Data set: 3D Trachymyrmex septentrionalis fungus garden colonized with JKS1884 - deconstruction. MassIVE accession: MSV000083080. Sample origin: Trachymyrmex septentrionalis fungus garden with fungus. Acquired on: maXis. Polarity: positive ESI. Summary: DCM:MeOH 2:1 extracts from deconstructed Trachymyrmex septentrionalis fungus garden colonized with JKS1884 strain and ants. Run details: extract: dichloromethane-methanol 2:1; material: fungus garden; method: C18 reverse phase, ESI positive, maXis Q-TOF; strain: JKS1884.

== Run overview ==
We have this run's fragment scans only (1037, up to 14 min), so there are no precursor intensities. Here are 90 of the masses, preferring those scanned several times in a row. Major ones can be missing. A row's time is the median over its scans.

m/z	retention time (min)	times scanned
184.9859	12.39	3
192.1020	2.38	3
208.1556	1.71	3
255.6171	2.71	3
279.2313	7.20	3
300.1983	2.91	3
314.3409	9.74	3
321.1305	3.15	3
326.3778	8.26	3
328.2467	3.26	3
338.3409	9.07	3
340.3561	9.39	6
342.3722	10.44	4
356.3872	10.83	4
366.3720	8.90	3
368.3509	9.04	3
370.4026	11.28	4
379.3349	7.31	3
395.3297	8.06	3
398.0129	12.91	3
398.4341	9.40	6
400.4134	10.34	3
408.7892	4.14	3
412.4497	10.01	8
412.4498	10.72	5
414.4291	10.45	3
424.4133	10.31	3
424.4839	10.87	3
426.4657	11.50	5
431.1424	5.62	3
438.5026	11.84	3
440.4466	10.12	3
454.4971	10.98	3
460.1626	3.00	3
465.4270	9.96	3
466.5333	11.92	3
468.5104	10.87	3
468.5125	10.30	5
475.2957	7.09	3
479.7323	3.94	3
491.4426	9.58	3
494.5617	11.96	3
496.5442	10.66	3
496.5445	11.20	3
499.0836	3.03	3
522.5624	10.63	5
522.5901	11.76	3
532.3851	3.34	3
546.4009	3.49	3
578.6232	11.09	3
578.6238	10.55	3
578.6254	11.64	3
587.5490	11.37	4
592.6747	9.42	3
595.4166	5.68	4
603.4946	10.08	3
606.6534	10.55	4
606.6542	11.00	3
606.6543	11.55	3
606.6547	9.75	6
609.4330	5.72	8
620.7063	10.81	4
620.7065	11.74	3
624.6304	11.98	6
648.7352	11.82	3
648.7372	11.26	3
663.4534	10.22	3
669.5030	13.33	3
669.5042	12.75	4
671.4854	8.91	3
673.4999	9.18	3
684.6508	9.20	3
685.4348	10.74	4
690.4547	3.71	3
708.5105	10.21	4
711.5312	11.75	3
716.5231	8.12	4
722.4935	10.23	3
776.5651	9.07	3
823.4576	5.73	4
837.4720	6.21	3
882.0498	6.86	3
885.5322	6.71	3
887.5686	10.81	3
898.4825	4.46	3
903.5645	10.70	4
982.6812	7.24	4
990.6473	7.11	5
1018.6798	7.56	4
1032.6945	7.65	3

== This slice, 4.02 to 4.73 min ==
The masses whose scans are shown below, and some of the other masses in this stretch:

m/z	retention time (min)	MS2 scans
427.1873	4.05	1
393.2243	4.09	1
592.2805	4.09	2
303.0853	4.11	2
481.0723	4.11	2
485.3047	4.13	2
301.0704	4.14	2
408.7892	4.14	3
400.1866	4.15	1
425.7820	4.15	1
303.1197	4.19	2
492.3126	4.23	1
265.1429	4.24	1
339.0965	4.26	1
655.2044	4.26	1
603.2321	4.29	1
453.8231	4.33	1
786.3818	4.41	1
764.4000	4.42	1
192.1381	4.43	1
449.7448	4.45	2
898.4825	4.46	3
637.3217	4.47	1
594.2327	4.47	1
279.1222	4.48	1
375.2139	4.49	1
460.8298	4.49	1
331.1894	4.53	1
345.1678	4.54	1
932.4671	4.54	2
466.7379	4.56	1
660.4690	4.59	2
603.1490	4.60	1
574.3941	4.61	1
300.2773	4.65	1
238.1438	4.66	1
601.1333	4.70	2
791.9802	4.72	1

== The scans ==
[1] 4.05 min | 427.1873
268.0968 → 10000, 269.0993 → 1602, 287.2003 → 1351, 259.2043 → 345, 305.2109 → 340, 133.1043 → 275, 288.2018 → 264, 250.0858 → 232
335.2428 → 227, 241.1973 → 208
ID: Unknown.

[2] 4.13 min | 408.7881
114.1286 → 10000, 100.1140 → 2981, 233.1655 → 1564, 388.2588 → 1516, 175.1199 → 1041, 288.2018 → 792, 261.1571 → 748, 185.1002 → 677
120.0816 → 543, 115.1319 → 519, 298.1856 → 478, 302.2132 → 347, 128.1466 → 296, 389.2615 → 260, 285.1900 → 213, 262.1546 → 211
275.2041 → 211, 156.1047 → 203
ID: Small ions: 120.0816 C8H10N+, 114.1286 C7H16N+.

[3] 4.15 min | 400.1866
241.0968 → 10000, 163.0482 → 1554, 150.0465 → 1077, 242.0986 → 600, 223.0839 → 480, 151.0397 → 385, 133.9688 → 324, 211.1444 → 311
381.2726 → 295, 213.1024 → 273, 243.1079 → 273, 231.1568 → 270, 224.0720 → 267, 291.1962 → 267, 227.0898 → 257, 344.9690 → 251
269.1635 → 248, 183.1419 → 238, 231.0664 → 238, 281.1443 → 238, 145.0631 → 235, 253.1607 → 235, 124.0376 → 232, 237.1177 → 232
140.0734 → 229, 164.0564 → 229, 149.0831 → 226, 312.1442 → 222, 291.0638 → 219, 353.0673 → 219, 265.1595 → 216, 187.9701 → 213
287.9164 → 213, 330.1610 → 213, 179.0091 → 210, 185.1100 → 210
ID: Ion C21H26N3O5+, likely [M+H]+ of C21H25N3O5; structure open. Class: Carboxylic acids and derivatives.
Fragment ions:
  241.0968: C14H13N2O2+ loss of C7H13NO3

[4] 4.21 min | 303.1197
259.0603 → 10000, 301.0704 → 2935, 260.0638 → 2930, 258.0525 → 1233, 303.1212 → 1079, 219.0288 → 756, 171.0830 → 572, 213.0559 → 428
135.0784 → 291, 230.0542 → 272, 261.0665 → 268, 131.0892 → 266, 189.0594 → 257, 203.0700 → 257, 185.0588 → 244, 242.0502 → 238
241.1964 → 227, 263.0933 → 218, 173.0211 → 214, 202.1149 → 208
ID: Best ion formula, uncertain: C15H20NaO5+. A better scan would help confirm this. Much of the strong signal is not assigned to this ion.

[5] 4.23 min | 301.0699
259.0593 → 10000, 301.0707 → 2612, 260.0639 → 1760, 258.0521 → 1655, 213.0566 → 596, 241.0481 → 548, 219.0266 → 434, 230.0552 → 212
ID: Best ion formula, uncertain: C16H13O6+.
Fragment ions:
  301.0707: C16H13O6+ (precursor)
  259.0593: C14H11O5+ loss of C2H2O
  258.0521: C14H10O5+•

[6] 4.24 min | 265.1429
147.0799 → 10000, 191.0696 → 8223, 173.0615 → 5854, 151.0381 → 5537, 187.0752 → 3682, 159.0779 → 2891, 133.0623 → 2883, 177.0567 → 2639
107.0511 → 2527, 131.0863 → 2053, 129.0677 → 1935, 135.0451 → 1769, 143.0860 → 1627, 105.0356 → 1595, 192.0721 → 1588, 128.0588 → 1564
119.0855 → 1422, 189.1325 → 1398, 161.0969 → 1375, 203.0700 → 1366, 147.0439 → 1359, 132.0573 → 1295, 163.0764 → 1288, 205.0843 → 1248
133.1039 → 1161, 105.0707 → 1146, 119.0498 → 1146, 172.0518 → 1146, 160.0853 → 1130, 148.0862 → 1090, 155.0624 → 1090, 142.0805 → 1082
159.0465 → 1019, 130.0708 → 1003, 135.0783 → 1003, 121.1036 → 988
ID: The ion is C15H21O4+. A better scan would help confirm this.

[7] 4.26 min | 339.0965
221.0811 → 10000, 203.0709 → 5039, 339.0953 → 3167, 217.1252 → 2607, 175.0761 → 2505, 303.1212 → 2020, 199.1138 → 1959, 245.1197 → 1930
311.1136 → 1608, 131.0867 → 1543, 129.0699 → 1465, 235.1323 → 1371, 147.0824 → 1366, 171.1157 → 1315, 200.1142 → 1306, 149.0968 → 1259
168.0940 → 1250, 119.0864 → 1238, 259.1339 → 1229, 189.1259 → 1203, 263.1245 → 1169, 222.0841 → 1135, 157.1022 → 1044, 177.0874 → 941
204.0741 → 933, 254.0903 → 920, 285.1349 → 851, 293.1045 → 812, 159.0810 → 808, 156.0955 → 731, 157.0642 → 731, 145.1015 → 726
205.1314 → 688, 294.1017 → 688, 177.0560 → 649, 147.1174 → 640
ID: Likely Heptelidic acid chlorohydrin, CC(C)C1CCC(O)(CCl)C2C(=O)OCC(C(=O)O)=CC12 or a close isomer (C15H21ClO5, [M+Na]+). Class: Prenol lipids.
Ranked candidates for C15H21ClO5 [M+Na]+:
  Heptelidic acid chlorohydrin, CC(C)C1CCC(O)(CCl)C2C(=O)OCC(C(=O)O)=CC12 (0.49)
  none of these (0.51)
Fragment ions:
  339.0953: C15H21ClNaO5+ (precursor)
  303.1212: C15H20NaO5+ loss of HCl
  263.1245: C13H20NaO4+ loss of C2HClO
  235.1323: C14H19O3+ loss of CH2ClNaO2
  221.0811: C12H13O4+
  203.0709: C12H11O3+
  189.1259: C11H18NaO+ loss of C4H3ClO4
  175.0761: C11H11O2+
  168.0940: C13H12+•
  159.0810: C11H11O+
  157.1022: C12H13+
  157.0642: C11H9O+
  149.0968: C10H13O+ loss of C5H8ClNaO4
  147.1174: C11H15+ loss of C4H6ClNaO5
  145.1015: C11H13+ loss of C4H8ClNaO5
  131.0867: C10H11+
  129.0699: C10H9+
  119.0864: C9H11+

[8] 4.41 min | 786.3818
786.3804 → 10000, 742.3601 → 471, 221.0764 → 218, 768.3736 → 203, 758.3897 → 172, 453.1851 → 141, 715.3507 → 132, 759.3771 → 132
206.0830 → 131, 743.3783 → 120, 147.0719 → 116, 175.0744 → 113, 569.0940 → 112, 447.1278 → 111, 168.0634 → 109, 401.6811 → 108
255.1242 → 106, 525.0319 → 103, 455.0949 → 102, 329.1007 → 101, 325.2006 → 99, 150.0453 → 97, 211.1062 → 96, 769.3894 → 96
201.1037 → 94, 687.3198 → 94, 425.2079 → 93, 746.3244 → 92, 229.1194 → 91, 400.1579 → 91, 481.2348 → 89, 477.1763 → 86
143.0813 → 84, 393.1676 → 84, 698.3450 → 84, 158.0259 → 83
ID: Best ion formula, uncertain: C39H53N7NaO9+. A better scan would help confirm this.
Ranked candidates for C39H53N7O9 [M+Na]+:
  Talaromin A, CCC(C)C1NC(=O)C(C)NC(=O)C(C(C)O)NC(=O)C(Cc2ccc(O)cc2)NC(=O)C(C(C)C)NC(=O)c2ccccc2NC(=O)C2CCCN2C1=O (0.10)
  none of these (0.90)
Fragment ions:
  786.3804: C39H53N7NaO9+ (precursor)
  768.3736: C39H51N7NaO8+ loss of H2O
  758.3897: C38H53N7NaO8+ loss of CO
  743.3783: C38H52N6NaO8+ loss of HNCO
  211.1062: C8H16N2NaO3+
  206.0830: C12H11N2Na+•
  201.1037: C12H13N2O+
  175.0744: C9H9N3O+•
  143.0813: C6H11N2O2+

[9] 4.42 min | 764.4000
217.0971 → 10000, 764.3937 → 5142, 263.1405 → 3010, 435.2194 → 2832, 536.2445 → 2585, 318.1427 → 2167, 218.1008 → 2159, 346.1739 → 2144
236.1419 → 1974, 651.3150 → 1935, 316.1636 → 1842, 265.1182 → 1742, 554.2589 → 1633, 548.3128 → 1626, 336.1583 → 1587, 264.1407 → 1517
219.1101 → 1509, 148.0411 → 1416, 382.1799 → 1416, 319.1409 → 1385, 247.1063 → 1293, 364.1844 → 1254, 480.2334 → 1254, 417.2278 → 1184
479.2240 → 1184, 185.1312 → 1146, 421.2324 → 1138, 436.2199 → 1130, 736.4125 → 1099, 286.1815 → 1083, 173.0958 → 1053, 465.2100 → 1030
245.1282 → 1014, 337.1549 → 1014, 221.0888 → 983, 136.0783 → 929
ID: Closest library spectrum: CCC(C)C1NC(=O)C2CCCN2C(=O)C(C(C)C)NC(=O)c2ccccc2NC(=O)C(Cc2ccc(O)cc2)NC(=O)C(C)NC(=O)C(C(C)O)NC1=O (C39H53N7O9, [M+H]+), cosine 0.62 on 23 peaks; too weak to name it.

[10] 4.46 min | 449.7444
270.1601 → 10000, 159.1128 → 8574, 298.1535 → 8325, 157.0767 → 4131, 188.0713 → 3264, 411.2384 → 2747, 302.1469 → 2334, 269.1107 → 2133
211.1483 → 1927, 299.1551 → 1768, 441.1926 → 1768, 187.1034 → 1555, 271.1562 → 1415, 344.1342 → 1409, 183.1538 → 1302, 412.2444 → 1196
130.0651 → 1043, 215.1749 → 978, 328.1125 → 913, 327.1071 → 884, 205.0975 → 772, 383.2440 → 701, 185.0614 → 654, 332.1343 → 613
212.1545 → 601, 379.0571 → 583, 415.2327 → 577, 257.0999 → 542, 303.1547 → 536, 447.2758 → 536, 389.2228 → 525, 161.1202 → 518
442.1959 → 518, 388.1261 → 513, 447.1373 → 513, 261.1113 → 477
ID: Small ions: 157.0767 C10H9N2+, 130.0651 C9H8N+.

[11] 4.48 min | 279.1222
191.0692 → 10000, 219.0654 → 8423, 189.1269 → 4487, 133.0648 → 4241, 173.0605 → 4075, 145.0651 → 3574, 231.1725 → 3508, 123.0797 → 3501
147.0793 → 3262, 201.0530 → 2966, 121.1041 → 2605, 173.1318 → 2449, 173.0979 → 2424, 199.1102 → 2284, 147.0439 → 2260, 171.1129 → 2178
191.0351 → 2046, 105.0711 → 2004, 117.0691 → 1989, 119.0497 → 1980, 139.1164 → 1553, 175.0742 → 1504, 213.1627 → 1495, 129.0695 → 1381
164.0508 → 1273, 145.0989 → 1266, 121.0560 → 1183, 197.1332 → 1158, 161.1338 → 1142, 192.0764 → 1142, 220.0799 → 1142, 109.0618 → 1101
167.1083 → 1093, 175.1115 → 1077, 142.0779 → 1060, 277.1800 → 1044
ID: The ion is C15H19O5+.

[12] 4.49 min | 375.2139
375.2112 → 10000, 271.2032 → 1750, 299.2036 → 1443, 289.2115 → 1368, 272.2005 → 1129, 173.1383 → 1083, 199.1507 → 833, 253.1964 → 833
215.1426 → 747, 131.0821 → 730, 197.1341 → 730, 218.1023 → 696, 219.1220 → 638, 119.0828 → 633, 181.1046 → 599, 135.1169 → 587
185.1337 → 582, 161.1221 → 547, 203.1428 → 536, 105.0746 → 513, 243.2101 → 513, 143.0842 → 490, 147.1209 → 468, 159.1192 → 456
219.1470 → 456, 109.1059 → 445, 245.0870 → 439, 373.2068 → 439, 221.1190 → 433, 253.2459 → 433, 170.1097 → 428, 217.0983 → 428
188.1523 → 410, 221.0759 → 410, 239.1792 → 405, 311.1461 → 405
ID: Small ions: 135.1169 C10H15+.

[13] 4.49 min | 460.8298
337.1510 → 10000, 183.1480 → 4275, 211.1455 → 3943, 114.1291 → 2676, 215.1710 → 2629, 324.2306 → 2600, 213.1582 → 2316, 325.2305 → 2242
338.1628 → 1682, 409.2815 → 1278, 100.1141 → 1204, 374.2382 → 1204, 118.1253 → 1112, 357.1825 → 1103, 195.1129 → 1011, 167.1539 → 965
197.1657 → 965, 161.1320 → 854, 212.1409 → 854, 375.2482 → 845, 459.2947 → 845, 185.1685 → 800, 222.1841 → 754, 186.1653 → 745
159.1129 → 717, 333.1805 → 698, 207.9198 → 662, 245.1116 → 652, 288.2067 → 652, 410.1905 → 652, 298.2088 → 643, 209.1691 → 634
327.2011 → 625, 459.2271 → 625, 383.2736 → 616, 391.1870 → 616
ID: Small ions: 167.1539 C10H19N2+, 161.1320 C12H17+.

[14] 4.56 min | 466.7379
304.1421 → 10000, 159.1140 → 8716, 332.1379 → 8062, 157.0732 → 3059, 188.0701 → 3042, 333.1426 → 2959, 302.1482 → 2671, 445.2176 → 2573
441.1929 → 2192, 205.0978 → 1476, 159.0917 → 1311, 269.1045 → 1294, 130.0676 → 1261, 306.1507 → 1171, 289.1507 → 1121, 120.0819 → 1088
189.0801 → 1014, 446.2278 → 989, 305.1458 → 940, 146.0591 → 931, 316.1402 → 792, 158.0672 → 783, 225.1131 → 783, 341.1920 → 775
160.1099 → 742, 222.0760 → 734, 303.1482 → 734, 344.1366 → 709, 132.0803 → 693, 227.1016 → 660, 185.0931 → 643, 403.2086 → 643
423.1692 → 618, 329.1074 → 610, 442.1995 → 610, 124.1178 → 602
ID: Small ions: 159.0917 C10H11N2+, 132.0803 C9H10N+.

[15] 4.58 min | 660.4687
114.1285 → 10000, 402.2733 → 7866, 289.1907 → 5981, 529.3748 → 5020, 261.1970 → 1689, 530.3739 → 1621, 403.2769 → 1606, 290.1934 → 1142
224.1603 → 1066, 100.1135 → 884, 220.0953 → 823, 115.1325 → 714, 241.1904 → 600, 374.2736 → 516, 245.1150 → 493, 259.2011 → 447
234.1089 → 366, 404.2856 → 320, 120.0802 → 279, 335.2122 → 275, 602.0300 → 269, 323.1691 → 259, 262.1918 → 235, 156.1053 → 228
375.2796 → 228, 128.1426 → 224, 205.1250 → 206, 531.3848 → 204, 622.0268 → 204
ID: Best ion formula, uncertain: C36H62N5O6+.
Fragment ions:
  529.3748: C30H49N4O4+ loss of C6H13NO2
  289.1907: C17H25N2O2+
  261.1970: C16H25N2O+
  259.2011: C13H27N2O3+
  245.1150: C10H17N2O5+
  224.1603: C8H22N3O4+
  114.1285: C7H16N+

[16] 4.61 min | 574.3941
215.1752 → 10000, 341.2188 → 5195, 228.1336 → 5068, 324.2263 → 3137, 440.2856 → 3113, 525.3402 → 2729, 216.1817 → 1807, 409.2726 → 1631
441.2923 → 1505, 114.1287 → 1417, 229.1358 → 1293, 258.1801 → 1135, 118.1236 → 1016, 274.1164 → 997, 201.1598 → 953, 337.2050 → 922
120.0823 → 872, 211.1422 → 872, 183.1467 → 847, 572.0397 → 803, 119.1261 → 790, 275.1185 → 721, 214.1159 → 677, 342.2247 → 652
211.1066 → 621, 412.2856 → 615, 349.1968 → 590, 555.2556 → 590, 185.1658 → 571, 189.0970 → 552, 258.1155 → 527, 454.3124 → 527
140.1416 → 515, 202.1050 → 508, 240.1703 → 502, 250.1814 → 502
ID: Small ions: 118.1236 C6H16NO+, 114.1287 C7H16N+.

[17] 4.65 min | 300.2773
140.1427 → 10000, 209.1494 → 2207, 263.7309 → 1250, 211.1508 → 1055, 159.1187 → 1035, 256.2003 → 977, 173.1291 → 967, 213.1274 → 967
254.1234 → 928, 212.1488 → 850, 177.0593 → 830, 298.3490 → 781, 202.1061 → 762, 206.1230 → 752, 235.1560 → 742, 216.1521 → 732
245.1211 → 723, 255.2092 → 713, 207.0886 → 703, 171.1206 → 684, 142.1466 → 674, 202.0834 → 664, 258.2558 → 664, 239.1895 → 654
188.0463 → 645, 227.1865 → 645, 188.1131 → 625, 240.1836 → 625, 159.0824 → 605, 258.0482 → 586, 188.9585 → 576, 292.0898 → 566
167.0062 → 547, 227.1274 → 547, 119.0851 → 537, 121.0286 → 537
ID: Not annotated.

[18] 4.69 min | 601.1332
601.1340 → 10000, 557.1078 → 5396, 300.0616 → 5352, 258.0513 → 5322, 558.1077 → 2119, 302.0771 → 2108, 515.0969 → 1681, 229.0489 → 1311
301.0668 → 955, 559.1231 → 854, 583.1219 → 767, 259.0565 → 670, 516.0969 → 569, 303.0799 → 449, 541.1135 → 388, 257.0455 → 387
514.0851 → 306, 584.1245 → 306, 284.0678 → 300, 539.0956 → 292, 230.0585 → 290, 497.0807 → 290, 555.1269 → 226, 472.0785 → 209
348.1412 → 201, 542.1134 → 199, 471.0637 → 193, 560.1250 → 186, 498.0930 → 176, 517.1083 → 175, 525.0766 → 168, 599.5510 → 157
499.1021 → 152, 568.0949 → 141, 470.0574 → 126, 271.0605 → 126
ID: [M+H]+ of C32H24O12, probably CC(=O)Cc1cc(=O)c2c(O)c3c(O)cc(O)c(-c4c(O)cc(O)c5c(O)c6c(=O)cc(CC(C)O)oc6cc45)c3cc2o1. Class: Naphthopyrans.
Ranked candidates for C32H24O12 [M+H]+:
  CC(=O)Cc1cc(=O)c2c(O)c3c(O)cc(O)c(-c4c(O)cc(O)c5c(O)c6c(=O)cc(CC(C)O)oc6cc45)c3cc2o1 (0.71)
  none of these (0.29)
Fragment ions:
  601.1340: C32H25O12+ (precursor)
  583.1219: C32H23O11+ loss of H2O
  559.1231: C30H23O11+ loss of C2H2O
  557.1078: C30H21O11+ loss of C2H4O
  555.1269: C31H23O10+ loss of CH2O2
  541.1135: C30H21O10+ loss of C2H4O2
  539.0956: C30H19O10+ loss of C2H6O2
  515.0969: C28H19O10+ loss of C4H6O2
  258.0513: C14H10O5+•
  257.0455: C14H9O5+
  229.0489: C13H9O4+

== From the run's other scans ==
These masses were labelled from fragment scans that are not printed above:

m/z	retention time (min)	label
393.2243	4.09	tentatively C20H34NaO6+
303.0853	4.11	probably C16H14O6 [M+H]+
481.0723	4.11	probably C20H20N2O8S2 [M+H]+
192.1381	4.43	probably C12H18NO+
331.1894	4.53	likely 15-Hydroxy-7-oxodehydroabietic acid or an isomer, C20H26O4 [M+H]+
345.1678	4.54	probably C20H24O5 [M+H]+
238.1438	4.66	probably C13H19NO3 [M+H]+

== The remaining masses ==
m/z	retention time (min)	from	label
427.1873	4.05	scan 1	no label
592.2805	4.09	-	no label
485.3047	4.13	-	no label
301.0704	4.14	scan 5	tentatively C16H13O6+
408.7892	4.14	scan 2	no label
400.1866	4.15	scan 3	probably C21H25N3O5 [M+H]+
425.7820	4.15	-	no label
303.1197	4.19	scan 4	tentatively C15H20NaO5+ (the spectrum may be mixed)
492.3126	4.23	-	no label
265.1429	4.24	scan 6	probably C15H21O4+
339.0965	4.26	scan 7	likely Heptelidic acid chlorohydrin or an isomer, C15H21ClO5 [M+Na]+
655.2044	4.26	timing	probably [2M+Na]+ of the molecule that gives 339.0965 (likely Heptelidic acid chlorohydrin or an isomer)
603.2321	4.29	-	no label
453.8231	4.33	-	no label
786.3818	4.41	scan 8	tentatively C39H53N7NaO9+
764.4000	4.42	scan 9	no label
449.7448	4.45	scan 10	no label
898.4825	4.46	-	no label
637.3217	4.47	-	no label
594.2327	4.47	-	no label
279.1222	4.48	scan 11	probably C15H19O5+
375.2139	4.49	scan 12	no label
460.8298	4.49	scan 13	no label
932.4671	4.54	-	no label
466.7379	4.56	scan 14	no label
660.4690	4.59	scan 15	tentatively C36H62N5O6+
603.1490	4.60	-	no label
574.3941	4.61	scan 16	no label
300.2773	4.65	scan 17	no label
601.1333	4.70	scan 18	likely CC(=O)Cc1cc(=O)c2c(O)c3c(O)cc(O)c(-c4c(O)cc(O)c5c(O)c6c(=O)cc(CC(C)O)oc6cc45)c3cc2o1, C32H24O12 [M+H]+
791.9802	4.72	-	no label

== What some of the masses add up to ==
- At 4.26 min, 2 masses probably come from one molecule, likely Heptelidic acid chlorohydrin or an isomer (C15H21ClO5): 339.0965 [M+Na]+ and 655.2044 [2M+Na]+.